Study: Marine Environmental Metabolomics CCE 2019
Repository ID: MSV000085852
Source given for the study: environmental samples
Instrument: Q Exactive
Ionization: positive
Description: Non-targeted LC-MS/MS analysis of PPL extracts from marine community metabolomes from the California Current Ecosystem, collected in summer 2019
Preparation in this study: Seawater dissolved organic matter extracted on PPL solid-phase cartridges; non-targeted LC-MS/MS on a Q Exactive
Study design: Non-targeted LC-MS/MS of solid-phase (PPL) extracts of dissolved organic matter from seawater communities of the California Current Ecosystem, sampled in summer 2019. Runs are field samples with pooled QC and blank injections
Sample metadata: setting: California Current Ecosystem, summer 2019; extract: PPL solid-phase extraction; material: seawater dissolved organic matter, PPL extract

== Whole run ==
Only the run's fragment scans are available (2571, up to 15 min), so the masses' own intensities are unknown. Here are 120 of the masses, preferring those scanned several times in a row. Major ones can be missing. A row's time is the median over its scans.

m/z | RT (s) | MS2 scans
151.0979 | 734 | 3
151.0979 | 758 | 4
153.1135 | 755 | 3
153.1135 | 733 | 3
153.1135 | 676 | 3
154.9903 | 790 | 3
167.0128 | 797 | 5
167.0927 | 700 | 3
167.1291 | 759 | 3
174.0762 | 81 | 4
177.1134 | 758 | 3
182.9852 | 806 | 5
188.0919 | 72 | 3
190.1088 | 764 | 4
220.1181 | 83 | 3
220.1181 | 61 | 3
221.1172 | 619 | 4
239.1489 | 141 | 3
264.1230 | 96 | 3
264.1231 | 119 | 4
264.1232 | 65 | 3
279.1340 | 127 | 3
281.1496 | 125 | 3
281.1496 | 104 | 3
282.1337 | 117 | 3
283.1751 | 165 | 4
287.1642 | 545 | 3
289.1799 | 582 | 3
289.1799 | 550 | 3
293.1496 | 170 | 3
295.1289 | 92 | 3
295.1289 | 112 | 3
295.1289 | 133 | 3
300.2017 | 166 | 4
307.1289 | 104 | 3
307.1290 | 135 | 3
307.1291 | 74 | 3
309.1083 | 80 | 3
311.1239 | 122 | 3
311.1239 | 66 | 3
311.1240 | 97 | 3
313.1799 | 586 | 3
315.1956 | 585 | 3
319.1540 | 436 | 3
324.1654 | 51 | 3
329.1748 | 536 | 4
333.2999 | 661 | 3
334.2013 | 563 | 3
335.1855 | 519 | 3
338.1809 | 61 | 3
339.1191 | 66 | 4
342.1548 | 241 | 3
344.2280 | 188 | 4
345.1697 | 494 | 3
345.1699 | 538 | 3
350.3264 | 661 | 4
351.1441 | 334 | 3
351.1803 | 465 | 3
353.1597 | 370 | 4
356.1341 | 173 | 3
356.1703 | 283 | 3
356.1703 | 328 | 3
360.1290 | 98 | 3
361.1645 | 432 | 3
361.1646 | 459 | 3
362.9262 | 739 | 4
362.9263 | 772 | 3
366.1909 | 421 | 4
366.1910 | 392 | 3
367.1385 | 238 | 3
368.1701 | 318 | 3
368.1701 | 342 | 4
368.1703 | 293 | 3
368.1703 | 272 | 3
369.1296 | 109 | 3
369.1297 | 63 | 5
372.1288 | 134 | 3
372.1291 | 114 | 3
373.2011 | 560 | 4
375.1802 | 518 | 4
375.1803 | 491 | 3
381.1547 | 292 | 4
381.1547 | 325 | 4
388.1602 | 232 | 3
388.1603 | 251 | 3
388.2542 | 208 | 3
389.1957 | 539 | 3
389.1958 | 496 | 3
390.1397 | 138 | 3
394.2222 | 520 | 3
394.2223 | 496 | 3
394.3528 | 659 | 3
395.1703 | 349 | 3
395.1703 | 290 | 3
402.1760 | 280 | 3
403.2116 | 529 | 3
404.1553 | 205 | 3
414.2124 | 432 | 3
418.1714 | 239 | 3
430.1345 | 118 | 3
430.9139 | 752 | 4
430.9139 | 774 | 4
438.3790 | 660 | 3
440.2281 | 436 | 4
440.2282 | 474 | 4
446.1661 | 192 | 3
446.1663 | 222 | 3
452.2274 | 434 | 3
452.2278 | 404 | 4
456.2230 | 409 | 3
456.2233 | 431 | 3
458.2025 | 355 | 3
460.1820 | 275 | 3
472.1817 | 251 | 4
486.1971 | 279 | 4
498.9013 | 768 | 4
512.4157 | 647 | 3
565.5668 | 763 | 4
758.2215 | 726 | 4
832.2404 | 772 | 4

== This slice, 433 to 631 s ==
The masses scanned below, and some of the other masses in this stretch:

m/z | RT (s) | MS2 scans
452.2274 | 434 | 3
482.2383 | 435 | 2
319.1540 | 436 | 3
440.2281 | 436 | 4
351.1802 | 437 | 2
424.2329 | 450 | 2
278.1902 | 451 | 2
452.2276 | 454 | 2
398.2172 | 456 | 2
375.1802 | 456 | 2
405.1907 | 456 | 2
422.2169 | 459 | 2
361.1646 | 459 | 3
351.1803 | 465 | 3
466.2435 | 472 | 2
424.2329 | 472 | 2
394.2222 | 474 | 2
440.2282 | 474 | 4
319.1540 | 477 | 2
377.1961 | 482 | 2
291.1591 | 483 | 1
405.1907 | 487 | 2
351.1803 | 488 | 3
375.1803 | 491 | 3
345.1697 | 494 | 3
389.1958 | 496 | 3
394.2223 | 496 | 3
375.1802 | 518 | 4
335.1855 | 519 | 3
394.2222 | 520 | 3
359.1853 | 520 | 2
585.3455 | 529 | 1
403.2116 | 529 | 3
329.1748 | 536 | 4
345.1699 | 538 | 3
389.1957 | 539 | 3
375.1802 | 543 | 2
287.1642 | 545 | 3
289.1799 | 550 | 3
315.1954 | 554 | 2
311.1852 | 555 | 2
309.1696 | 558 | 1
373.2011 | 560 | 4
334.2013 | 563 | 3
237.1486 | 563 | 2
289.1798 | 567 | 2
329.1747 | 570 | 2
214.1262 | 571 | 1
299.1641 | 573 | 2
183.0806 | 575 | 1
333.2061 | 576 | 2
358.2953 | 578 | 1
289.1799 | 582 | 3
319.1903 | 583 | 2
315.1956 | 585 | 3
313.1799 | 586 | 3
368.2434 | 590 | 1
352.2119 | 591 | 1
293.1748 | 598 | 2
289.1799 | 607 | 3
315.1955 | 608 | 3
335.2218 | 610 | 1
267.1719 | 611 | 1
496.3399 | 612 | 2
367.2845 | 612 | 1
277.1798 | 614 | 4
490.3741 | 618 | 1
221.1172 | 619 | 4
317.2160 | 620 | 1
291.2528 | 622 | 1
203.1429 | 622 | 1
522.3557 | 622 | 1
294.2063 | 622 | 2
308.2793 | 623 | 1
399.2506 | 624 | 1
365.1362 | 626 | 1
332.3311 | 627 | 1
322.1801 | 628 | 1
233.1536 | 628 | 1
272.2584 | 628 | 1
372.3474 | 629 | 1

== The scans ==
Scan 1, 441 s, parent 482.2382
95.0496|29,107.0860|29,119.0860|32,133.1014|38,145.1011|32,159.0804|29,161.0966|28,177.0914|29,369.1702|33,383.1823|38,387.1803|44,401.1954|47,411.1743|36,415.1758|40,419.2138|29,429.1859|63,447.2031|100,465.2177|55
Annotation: C24H36NO9+; most likely C24H32O9 as [M+NH4]+. No structure assigned.
Assigned peaks:
- 95.0496 C6H7O+
- 107.0860 C8H11+
- 119.0860 C9H11+
- 133.1014 C10H13+
- 159.0804 C11H11O+
- 161.0966 C11H13O+
- 177.0914 C11H13O2+
- 369.1702 C22H25O5+
- 387.1803 C22H27O6+
- 415.1758 C23H27O7+
- 447.2031 C24H31O8+ loss of H2O + NH3

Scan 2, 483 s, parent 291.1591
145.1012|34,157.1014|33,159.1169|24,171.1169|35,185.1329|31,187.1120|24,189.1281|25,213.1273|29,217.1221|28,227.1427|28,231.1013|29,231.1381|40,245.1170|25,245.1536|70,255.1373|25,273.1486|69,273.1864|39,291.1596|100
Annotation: Level 3: related to the [M+H-H2O]+ ion of artemisinin, CC1CCC2C(C)C(=O)OC3OC4(C)CCC1C32OO4, with +C2H2 (+26.0157 Da). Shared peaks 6, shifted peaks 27. That gives C17H23O4+. The formula is firmer than the structure.
Assigned peaks:
- 159.1169 C12H15+ loss of C5H8O4
- 171.1169 C13H15+ loss of C4H8O4
- 185.1329 C14H17+ loss of C3H6O4
- 187.1120 C13H15O+ loss of C4H8O3
- 189.1281 C13H17O+ loss of C4H6O3
- 213.1273 C15H17O+ loss of C2H6O3
- 217.1221 C14H17O2+ loss of C3H6O2
- 231.1381 C15H19O2+ loss of C2H4O2
- 245.1536 C16H21O2+ loss of CH2O2
- 273.1486 C17H21O3+ loss of H2O
- 291.1596 C17H23O4+ (precursor)

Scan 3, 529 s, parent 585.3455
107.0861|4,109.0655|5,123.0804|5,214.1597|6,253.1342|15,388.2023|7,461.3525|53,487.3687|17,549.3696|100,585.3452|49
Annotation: Neutral losses: HCl to 549.3696, H3PO4 to 487.3687.

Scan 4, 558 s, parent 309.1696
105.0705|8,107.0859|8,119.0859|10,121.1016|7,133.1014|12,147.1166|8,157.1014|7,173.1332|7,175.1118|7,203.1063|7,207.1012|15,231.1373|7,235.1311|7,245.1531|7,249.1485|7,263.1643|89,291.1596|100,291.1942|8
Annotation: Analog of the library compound (CC(C(=O)O)=C1CCC2(C)CCC(O)C(C)C2C1=O); mass difference +42.0106, +C2H2O. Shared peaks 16, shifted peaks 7. Ion C17H25O5+, neutral C17H24O5. The formula is firmer than the structure.
Assigned peaks:
- 105.0705 C8H9+
- 107.0859 C8H11+
- 119.0859 C9H11+ loss of C8H14O5
- 121.1016 C9H13+ loss of C8H12O5
- 133.1014 C10H13+ loss of C7H12O5
- 147.1166 C11H15+ loss of C6H10O5
- 175.1118 C12H15O+ loss of C5H10O4
- 249.1485 C15H21O3+ loss of C2H4O2
- 263.1643 C16H23O3+ loss of CH2O2
- 291.1596 C17H23O4+ loss of H2O

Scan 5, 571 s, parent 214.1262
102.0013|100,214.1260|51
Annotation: Octhilinone, CCCCCCCCn1sccc1=O; C11H19NOS, [M+H]+. No standard was run.
Chance of each structure for C11H19NOS [M+H]+:
- Octhilinone, CCCCCCCCn1sccc1=O 0.94
- something else 0.06
Assigned peaks:
- 102.0013 C3H4NOS+ loss of C8H16
- 214.1260 C11H20NOS+ (precursor)

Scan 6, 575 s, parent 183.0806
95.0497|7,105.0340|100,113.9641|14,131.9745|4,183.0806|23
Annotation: Ion formula C13H11O+; adduct and structure open. Likely class: Benzene and substituted derivatives.
Assigned peaks:
- 95.0497 C6H7O+ loss of C7H4
- 105.0340 C7H5O+ loss of C6H6
- 183.0806 C13H11O+ (precursor)

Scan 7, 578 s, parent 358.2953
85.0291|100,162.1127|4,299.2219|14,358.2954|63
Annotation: Lipid: CAR 13:0 (C20H39NO4, [M+H]+). The spectrum gives chain length, not branching or attachment site.
Assigned peaks:
- 85.0291 C4H5O2+
- 162.1127 C7H16NO3+ loss of C13H24O
- 299.2219 C17H31O4+ loss of C3H9N
- 358.2954 C20H40NO4+ (precursor)

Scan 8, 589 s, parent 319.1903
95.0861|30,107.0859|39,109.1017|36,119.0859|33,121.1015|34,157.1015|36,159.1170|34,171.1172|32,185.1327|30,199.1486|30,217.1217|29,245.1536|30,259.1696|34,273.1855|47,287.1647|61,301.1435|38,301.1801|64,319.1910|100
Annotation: Ion formula C19H27O4+; adduct and structure open.
Assigned peaks:
- 95.0861 C7H11+
- 107.0859 C8H11+
- 109.1017 C8H13+
- 119.0859 C9H11+
- 121.1015 C9H13+ loss of C10H14O4
- 159.1170 C12H15+ loss of C7H12O4
- 171.1172 C13H15+ loss of C6H12O4
- 185.1327 C14H17+ loss of C5H10O4
- 199.1486 C15H19+ loss of C4H8O4
- 245.1536 C16H21O2+ loss of C3H6O2
- 259.1696 C17H23O2+ loss of C2H4O2
- 273.1855 C18H25O2+ loss of CH2O2
- 287.1647 C18H23O3+ loss of CH4O
- 301.1801 C19H25O3+ loss of H2O
- 319.1910 C19H27O4+ (precursor)

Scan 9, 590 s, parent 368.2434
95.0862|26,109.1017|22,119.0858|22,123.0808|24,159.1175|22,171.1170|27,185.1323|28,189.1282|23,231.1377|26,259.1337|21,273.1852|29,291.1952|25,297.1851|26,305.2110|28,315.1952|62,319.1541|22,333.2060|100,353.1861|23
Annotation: C20H34NO5+; most likely C20H30O5 as [M+NH4]+. No structure assigned.
Assigned peaks:
- 95.0862 C7H11+
- 109.1017 C8H13+
- 119.0858 C9H11+
- 123.0808 C8H11O+
- 159.1175 C12H15+
- 171.1170 C13H15+
- 185.1323 C14H17+
- 189.1282 C13H17O+ loss of C7H17NO4
- 273.1852 C18H25O2+
- 297.1851 C20H25O2+
- 333.2060 C20H29O4+ loss of H2O + NH3

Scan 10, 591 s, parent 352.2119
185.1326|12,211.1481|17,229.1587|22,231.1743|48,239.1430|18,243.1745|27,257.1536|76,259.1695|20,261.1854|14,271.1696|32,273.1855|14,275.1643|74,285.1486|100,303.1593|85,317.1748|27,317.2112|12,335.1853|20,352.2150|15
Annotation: Ion formula C19H30NO5+; adduct and structure open.
Assigned peaks:
- 185.1326 C14H17+ loss of C5H13NO5
- 211.1481 C16H19+
- 229.1587 C16H21O+ loss of C3H9NO4
- 231.1743 C16H23O+ loss of C3H7NO4
- 239.1430 C17H19O+
- 243.1745 C17H23O+ loss of C2H7NO4
- 257.1536 C17H21O2+
- 259.1695 C17H23O2+ loss of C2H7NO3
- 261.1854 C17H25O2+ loss of C2H5NO3
- 271.1696 C18H23O2+
- 273.1855 C18H25O2+ loss of CH5NO3
- 275.1643 C17H23O3+ loss of C2H7NO2
- 285.1486 C18H21O3+
- 303.1593 C18H23O4+
- 317.1748 C19H25O4+ loss of H2O + NH3
- 335.1853 C19H27O5+ loss of NH3
- 352.2150 C19H30NO5+ (precursor)

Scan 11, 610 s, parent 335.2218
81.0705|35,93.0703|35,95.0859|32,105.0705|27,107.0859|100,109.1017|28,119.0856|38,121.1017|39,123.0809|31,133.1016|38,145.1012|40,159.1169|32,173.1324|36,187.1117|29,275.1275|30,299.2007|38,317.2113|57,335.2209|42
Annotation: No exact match. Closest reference: Verrucarol, CC1=CC2OC3CC(O)C(C)(C2(CO)CC1)C31CO1 ([M+H]+ 267.1591), shifted by +68.0626 (+C5H8). (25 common, 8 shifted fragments) That gives C20H30O4 ([M+H]+). The formula is firmer than the structure.
Assigned peaks:
- 81.0705 C6H9+
- 93.0703 C7H9+
- 95.0859 C7H11+
- 105.0705 C8H9+
- 107.0859 C8H11+
- 109.1017 C8H13+
- 119.0856 C9H11+
- 121.1017 C9H13+
- 123.0809 C8H11O+
- 133.1016 C10H13+
- 159.1169 C12H15+ loss of C8H16O4
- 173.1324 C13H17+ loss of C7H14O4
- 187.1117 C13H15O+ loss of C7H16O3
- 299.2007 C20H27O2+ loss of 2 H2O
- 317.2113 C20H29O3+ loss of H2O
- 335.2209 C20H31O4+ (precursor)

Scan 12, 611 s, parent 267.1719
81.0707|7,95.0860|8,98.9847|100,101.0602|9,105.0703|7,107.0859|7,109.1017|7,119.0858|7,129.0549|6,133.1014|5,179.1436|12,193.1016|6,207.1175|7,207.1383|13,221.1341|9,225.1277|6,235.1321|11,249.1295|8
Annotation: C12H28O4P+; most likely C12H27O4P as [M+H]+. No structure assigned.
Assigned peaks:
- 81.0707 C6H9+
- 95.0860 C7H11+
- 98.9847 H4O4P+ loss of C12H24
- 105.0703 C8H9+
- 107.0859 C8H11+
- 109.1017 C8H13+
- 119.0858 C9H11+
- 133.1014 C10H13+
- 179.1436 C12H19O+

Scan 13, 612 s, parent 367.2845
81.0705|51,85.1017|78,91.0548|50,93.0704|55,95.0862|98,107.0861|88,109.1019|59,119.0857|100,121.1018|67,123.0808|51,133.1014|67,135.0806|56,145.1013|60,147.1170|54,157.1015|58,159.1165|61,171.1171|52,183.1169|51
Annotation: Ion formula C22H39O4+; adduct and structure open.
Assigned peaks:
- 81.0705 C6H9+
- 85.1017 C6H13+
- 91.0548 C7H7+
- 93.0704 C7H9+
- 95.0862 C7H11+
- 107.0861 C8H11+
- 109.1019 C8H13+
- 119.0857 C9H11+
- 121.1018 C9H13+
- 123.0808 C8H11O+
- 133.1014 C10H13+
- 135.0806 C9H11O+
- 147.1170 C11H15+
- 159.1165 C12H15+
- 171.1171 C13H15+
- 183.1169 C14H15+

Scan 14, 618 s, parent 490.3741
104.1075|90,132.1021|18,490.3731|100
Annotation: Ion formula C26H52NO7+; adduct and structure open.
Assigned peaks:
- 104.1075 C5H14NO+
- 132.1021 C6H14NO2+
- 490.3731 C26H52NO7+ (precursor)

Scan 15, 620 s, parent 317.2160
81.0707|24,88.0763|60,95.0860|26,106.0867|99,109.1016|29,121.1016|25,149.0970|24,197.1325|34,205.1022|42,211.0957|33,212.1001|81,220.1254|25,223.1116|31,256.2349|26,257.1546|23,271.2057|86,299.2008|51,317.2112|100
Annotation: Fragments with one fitting formula: 109.1016 C8H13+, 106.0867 C4H12NO2+, 95.0860 C7H11+, 88.0763 C4H10NO+, 81.0707 C6H9+.

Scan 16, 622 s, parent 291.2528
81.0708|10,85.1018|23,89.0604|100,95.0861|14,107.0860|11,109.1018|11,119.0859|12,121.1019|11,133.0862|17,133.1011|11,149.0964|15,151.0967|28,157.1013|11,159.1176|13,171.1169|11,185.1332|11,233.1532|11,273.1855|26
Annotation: C16H35O4+; most likely C16H34O4 as [M+H]+. No structure assigned.
Chance of each structure for C16H34O4 [M+H]+:
- 2-[2-(2-decoxyethoxy)ethoxy]ethanol, CCCCCCCCCCOCCOCCOCCO 0.26
- 2-[2-[2-(8-methylnonoxy)ethoxy]ethoxy]ethanol, CC(C)CCCCCCCOCCOCCOCCO 0.04
- something else 0.70
Assigned peaks:
- 81.0708 C6H9+
- 85.1018 C6H13+
- 95.0861 C7H11+
- 107.0860 C8H11+
- 109.1018 C8H13+
- 119.0859 C9H11+
- 121.1019 C9H13+
- 133.1011 C10H13+
- 151.0967 C6H15O4+ loss of C10H20

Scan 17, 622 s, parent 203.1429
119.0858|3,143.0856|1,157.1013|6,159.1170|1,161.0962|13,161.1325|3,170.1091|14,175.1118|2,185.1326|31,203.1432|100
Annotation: Ion formula C14H19O+; adduct and structure open.
Assigned peaks:
- 119.0858 C9H11+ loss of C5H8O
- 143.0856 C11H11+ loss of C3H8O
- 159.1170 C12H15+ loss of C2H4O
- 161.0962 C11H13O+ loss of C3H6
- 161.1325 C12H17+ loss of C2H2O
- 170.1091 C13H14+•
- 175.1118 C12H15O+ loss of C2H4
- 185.1326 C14H17+ loss of H2O
- 203.1432 C14H19O+ (precursor)

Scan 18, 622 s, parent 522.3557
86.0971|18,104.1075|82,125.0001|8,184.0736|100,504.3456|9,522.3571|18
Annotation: lysophosphatidylcholine; LPC 18:1; C26H52NO7P; [M+H]+. The chain is known only by its carbons and double bonds.
Assigned peaks:
- 86.0971 C5H12N+
- 104.1075 C5H14NO+
- 125.0001 C2H6O4P+
- 184.0736 C5H15NO4P+
- 504.3456 C26H51NO6P+ loss of H2O
- 522.3571 C26H53NO7P+ (precursor)

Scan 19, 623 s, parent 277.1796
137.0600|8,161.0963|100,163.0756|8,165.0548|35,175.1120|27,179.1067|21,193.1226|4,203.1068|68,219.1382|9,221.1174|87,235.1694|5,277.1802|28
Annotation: Ion formula C17H25O3+; adduct and structure open.
Assigned peaks:
- 137.0600 C8H9O2+ loss of C9H16O
- 161.0963 C11H13O+ loss of C6H12O2
- 163.0756 C10H11O2+ loss of C7H14O
- 165.0548 C9H9O3+ loss of C8H16
- 175.1120 C12H15O+ loss of C5H10O2
- 179.1067 C11H15O2+ loss of C6H10O
- 193.1226 C12H17O2+ loss of C5H8O
- 203.1068 C13H15O2+ loss of C4H10O
- 219.1382 C14H19O2+ loss of C3H6O
- 221.1174 C13H17O3+ loss of C4H8
- 235.1694 C15H23O2+ loss of C2H2O
- 277.1802 C17H25O3+ (precursor)

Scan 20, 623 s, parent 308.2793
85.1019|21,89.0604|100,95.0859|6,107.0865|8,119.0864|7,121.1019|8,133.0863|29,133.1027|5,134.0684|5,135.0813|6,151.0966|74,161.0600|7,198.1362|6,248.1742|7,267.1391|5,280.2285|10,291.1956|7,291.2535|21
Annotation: Appears at about the same time as scan 16, and the two masses fit one molecule, C16H34O4, as [M+H]+ there and [M+NH4]+ here. [M+NH4]+ of C16H34O4; a weak lead is 2-[2-(2-decoxyethoxy)ethoxy]ethanol, CCCCCCCCCCOCCOCCOCCO or something close to it. Likely class: Organooxygen compounds.
Assigned peaks:
- 85.1019 C6H13+
- 95.0859 C7H11+
- 107.0865 C8H11+
- 119.0864 C9H11+
- 121.1019 C9H13+
- 151.0966 C6H15O4+ loss of C10H23N
- 291.2535 C16H35O4+ loss of NH3

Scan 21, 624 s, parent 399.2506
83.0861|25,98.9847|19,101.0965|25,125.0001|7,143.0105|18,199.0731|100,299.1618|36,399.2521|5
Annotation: Putatively Tri(butoxyethyl)phosphate (C18H39O7P, [M+H]+): CCCCOCCOP(=O)(OCCOCCCC)OCCOCCCC.
Assigned peaks:
- 83.0861 C6H11+
- 98.9847 H4O4P+
- 101.0965 C6H13O+ (*CCOCCCC)
- 125.0001 C2H6O4P+
- 143.0105 C2H8O5P+
- 199.0731 C6H16O5P+
- 299.1618 C12H28O6P+ (*OP(=O)(OCCOCCCC)OCCOCCCC)
- 399.2521 C18H40O7P+ (precursor)

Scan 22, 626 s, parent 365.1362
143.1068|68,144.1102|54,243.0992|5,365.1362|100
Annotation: C20H22NaO5+; most likely C20H22O5 as [M+Na]+. No structure assigned.
Assigned peaks:
- 143.1068 C8H15O2+
- 243.0992 C13H16NaO3+ loss of C7H6O2
- 365.1362 C20H22NaO5+ (precursor)

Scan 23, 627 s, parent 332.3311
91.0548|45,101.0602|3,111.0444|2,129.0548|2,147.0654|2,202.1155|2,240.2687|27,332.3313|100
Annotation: Benzyl-dimethyl-tetradecylammonium, CCCCCCCCCCCCCC[N+](C)(C)Cc1ccccc1 or a close isomer (C23H42N, [M]+). Likely class: Benzene and substituted derivatives.
Assigned peaks:
- 91.0548 C7H7+
- 240.2687 C16H34N+ loss of C7H8
- 332.3313 C23H42N+ (precursor)

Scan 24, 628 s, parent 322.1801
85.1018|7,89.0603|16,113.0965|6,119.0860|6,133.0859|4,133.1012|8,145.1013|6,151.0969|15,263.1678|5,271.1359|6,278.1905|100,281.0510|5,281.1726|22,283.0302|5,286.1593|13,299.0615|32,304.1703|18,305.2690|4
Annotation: C21H24NO2+; most likely C21H23NO2 as [M+H]+. No structure assigned.
Assigned peaks:
- 85.1018 C6H13+
- 113.0965 C7H13O+
- 119.0860 C9H11+
- 133.1012 C10H13+ loss of C11H11NO2
- 278.1905 C20H24N+ loss of CO2
- 286.1593 C21H20N+ loss of 2 H2O
- 304.1703 C21H22NO+ loss of H2O

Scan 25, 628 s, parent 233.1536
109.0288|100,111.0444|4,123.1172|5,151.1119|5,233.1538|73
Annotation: Ion formula C15H21O2+; adduct and structure open.
Assigned peaks:
- 109.0288 C6H5O2+ loss of C9H16
- 111.0444 C6H7O2+ loss of C9H14
- 123.1172 C9H15+ loss of C6H6O2
- 151.1119 C10H15O+ loss of C5H6O
- 233.1538 C15H21O2+ (precursor)

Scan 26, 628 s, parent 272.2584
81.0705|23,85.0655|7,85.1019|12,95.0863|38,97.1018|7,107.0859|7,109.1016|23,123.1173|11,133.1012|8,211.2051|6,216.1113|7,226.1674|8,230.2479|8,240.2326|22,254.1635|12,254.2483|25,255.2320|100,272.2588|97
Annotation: Ion formula C16H34NO2+; adduct and structure open.
Assigned peaks:
- 81.0705 C6H9+
- 85.0655 C5H9O+ loss of C11H25NO
- 85.1019 C6H13+ loss of C10H21NO2
- 95.0863 C7H11+
- 97.1018 C7H13+ loss of C9H21NO2
- 107.0859 C8H11+
- 109.1016 C8H13+
- 123.1173 C9H15+
- 133.1012 C10H13+
- 230.2479 C14H32NO+ loss of C2H2O
- 240.2326 C15H30NO+ loss of CH4O
- 254.2483 C16H32NO+ loss of H2O
- 255.2320 C16H31O2+ loss of NH3
- 272.2588 C16H34NO2+ (precursor)

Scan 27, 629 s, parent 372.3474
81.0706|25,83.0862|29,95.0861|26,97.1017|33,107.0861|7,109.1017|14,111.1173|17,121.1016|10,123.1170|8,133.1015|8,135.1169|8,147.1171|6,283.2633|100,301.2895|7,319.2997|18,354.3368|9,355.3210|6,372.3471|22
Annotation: Ion formula C22H46NO3+; adduct and structure open.
Assigned peaks:
- 81.0706 C6H9+
- 83.0862 C6H11+
- 95.0861 C7H11+
- 97.1017 C7H13+
- 107.0861 C8H11+
- 109.1017 C8H13+
- 111.1173 C8H15+
- 121.1016 C9H13+
- 123.1170 C9H15+
- 133.1015 C10H13+
- 135.1169 C10H15+
- 147.1171 C11H15+
- 283.2633 C18H35O2+ loss of C4H11NO
- 301.2895 C22H37+
- 319.2997 C22H39O+ loss of 2 H2O + NH3
- 354.3368 C22H44NO2+ loss of H2O
- 355.3210 C22H43O3+ loss of NH3
- 372.3471 C22H46NO3+ (precursor)

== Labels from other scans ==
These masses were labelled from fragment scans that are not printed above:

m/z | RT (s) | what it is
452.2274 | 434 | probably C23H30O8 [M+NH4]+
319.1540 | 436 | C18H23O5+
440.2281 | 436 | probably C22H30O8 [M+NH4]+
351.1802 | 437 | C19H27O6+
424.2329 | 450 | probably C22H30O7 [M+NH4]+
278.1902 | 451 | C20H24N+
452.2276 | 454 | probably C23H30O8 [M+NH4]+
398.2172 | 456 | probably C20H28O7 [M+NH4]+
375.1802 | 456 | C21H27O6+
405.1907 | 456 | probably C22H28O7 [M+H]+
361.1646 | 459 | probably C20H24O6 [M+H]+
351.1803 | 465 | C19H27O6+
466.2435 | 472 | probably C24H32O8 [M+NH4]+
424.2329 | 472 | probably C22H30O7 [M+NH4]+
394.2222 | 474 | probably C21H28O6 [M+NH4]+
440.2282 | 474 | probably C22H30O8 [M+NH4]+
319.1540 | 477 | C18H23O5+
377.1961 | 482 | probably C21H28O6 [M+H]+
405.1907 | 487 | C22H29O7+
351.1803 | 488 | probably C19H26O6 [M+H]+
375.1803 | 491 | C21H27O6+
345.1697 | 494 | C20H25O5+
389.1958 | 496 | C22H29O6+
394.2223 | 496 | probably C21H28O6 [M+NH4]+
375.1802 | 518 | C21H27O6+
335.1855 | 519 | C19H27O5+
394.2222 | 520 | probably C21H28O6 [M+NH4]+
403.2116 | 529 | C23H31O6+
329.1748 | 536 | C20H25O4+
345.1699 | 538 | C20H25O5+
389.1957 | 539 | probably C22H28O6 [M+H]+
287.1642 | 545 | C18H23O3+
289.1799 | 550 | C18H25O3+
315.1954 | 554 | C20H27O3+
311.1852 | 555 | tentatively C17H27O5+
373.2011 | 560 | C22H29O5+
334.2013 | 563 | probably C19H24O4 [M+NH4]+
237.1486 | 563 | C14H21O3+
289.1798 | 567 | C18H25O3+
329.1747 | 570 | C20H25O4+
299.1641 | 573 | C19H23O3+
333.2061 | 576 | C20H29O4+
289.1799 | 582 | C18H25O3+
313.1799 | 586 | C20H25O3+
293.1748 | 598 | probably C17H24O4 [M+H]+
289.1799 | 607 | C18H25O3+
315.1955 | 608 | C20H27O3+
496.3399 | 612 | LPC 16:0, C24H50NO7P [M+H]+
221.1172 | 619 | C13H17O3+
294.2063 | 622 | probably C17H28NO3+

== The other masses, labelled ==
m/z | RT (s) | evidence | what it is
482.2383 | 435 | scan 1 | probably C24H32O9 [M+NH4]+
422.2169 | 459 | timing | probably [M+NH4]+ of the molecule that gives 405.1907 (C22H28O7)
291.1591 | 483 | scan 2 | C17H23O4+
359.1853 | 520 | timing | probably [M+H-H2O]+ of the molecule that gives 394.2222 (C21H28O6)
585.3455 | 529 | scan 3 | unlabelled
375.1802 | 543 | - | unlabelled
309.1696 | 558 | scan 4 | C17H25O5+
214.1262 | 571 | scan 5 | Octhilinone, C11H19NOS [M+H]+, usually a lab contaminant
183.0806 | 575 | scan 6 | C13H11O+
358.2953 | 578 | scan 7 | CAR 13:0, C20H39NO4 [M+H]+
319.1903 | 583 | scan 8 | C19H27O4+
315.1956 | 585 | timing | probably [M+H-2H2O]+ of the molecule that gives 368.2434 (C20H30O5)
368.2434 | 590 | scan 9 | probably C20H30O5 [M+NH4]+
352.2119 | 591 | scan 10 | C19H30NO5+
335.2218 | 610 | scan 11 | probably C20H30O4 [M+H]+
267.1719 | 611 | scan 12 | probably C12H27O4P [M+H]+
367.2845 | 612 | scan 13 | C22H39O4+
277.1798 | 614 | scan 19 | C17H25O3+
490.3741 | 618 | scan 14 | C26H52NO7+
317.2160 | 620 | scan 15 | unlabelled
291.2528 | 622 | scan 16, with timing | probably [M+H]+ of the molecule that gives 308.2793 (tentatively 2-[2-(2-decoxyethoxy)ethoxy]ethanol or an isomer), usually a lab contaminant
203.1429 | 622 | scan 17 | C14H19O+
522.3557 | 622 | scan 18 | LPC 18:1, C26H52NO7P [M+H]+
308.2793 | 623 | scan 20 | tentatively 2-[2-(2-decoxyethoxy)ethoxy]ethanol or an isomer, C16H34O4 [M+NH4]+, usually a lab contaminant
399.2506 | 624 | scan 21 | putatively Tri(butoxyethyl)phosphate, C18H39O7P [M+H]+, usually a lab contaminant
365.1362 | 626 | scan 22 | probably C20H22O5 [M+Na]+
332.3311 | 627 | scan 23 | Benzyl-dimethyl-tetradecylammonium or an isomer, C23H42N [M]+, usually a lab contaminant
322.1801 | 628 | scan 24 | probably C21H23NO2 [M+H]+
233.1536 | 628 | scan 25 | C15H21O2+
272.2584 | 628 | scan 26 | C16H34NO2+
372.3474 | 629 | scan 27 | C22H46NO3+

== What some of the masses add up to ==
- At 456 s, 2 masses probably come from one molecule, C22H28O7: 405.1907 [M+H]+ and 422.2169 [M+NH4]+.
- At 520 s, 2 masses probably come from one molecule, C21H28O6: 394.2222 [M+NH4]+ and 359.1853 [M+H-H2O]+.
- At 590 s, 2 masses probably come from one molecule, C20H30O5: 368.2434 [M+NH4]+ and 315.1956 [M+H-2H2O]+.
- At 623 s, 2 masses probably come from one molecule, tentatively 2-[2-(2-decoxyethoxy)ethoxy]ethanol or an isomer (C16H34O4), usually a lab contaminant: 308.2793 [M+NH4]+ and 291.2528 [M+H]+.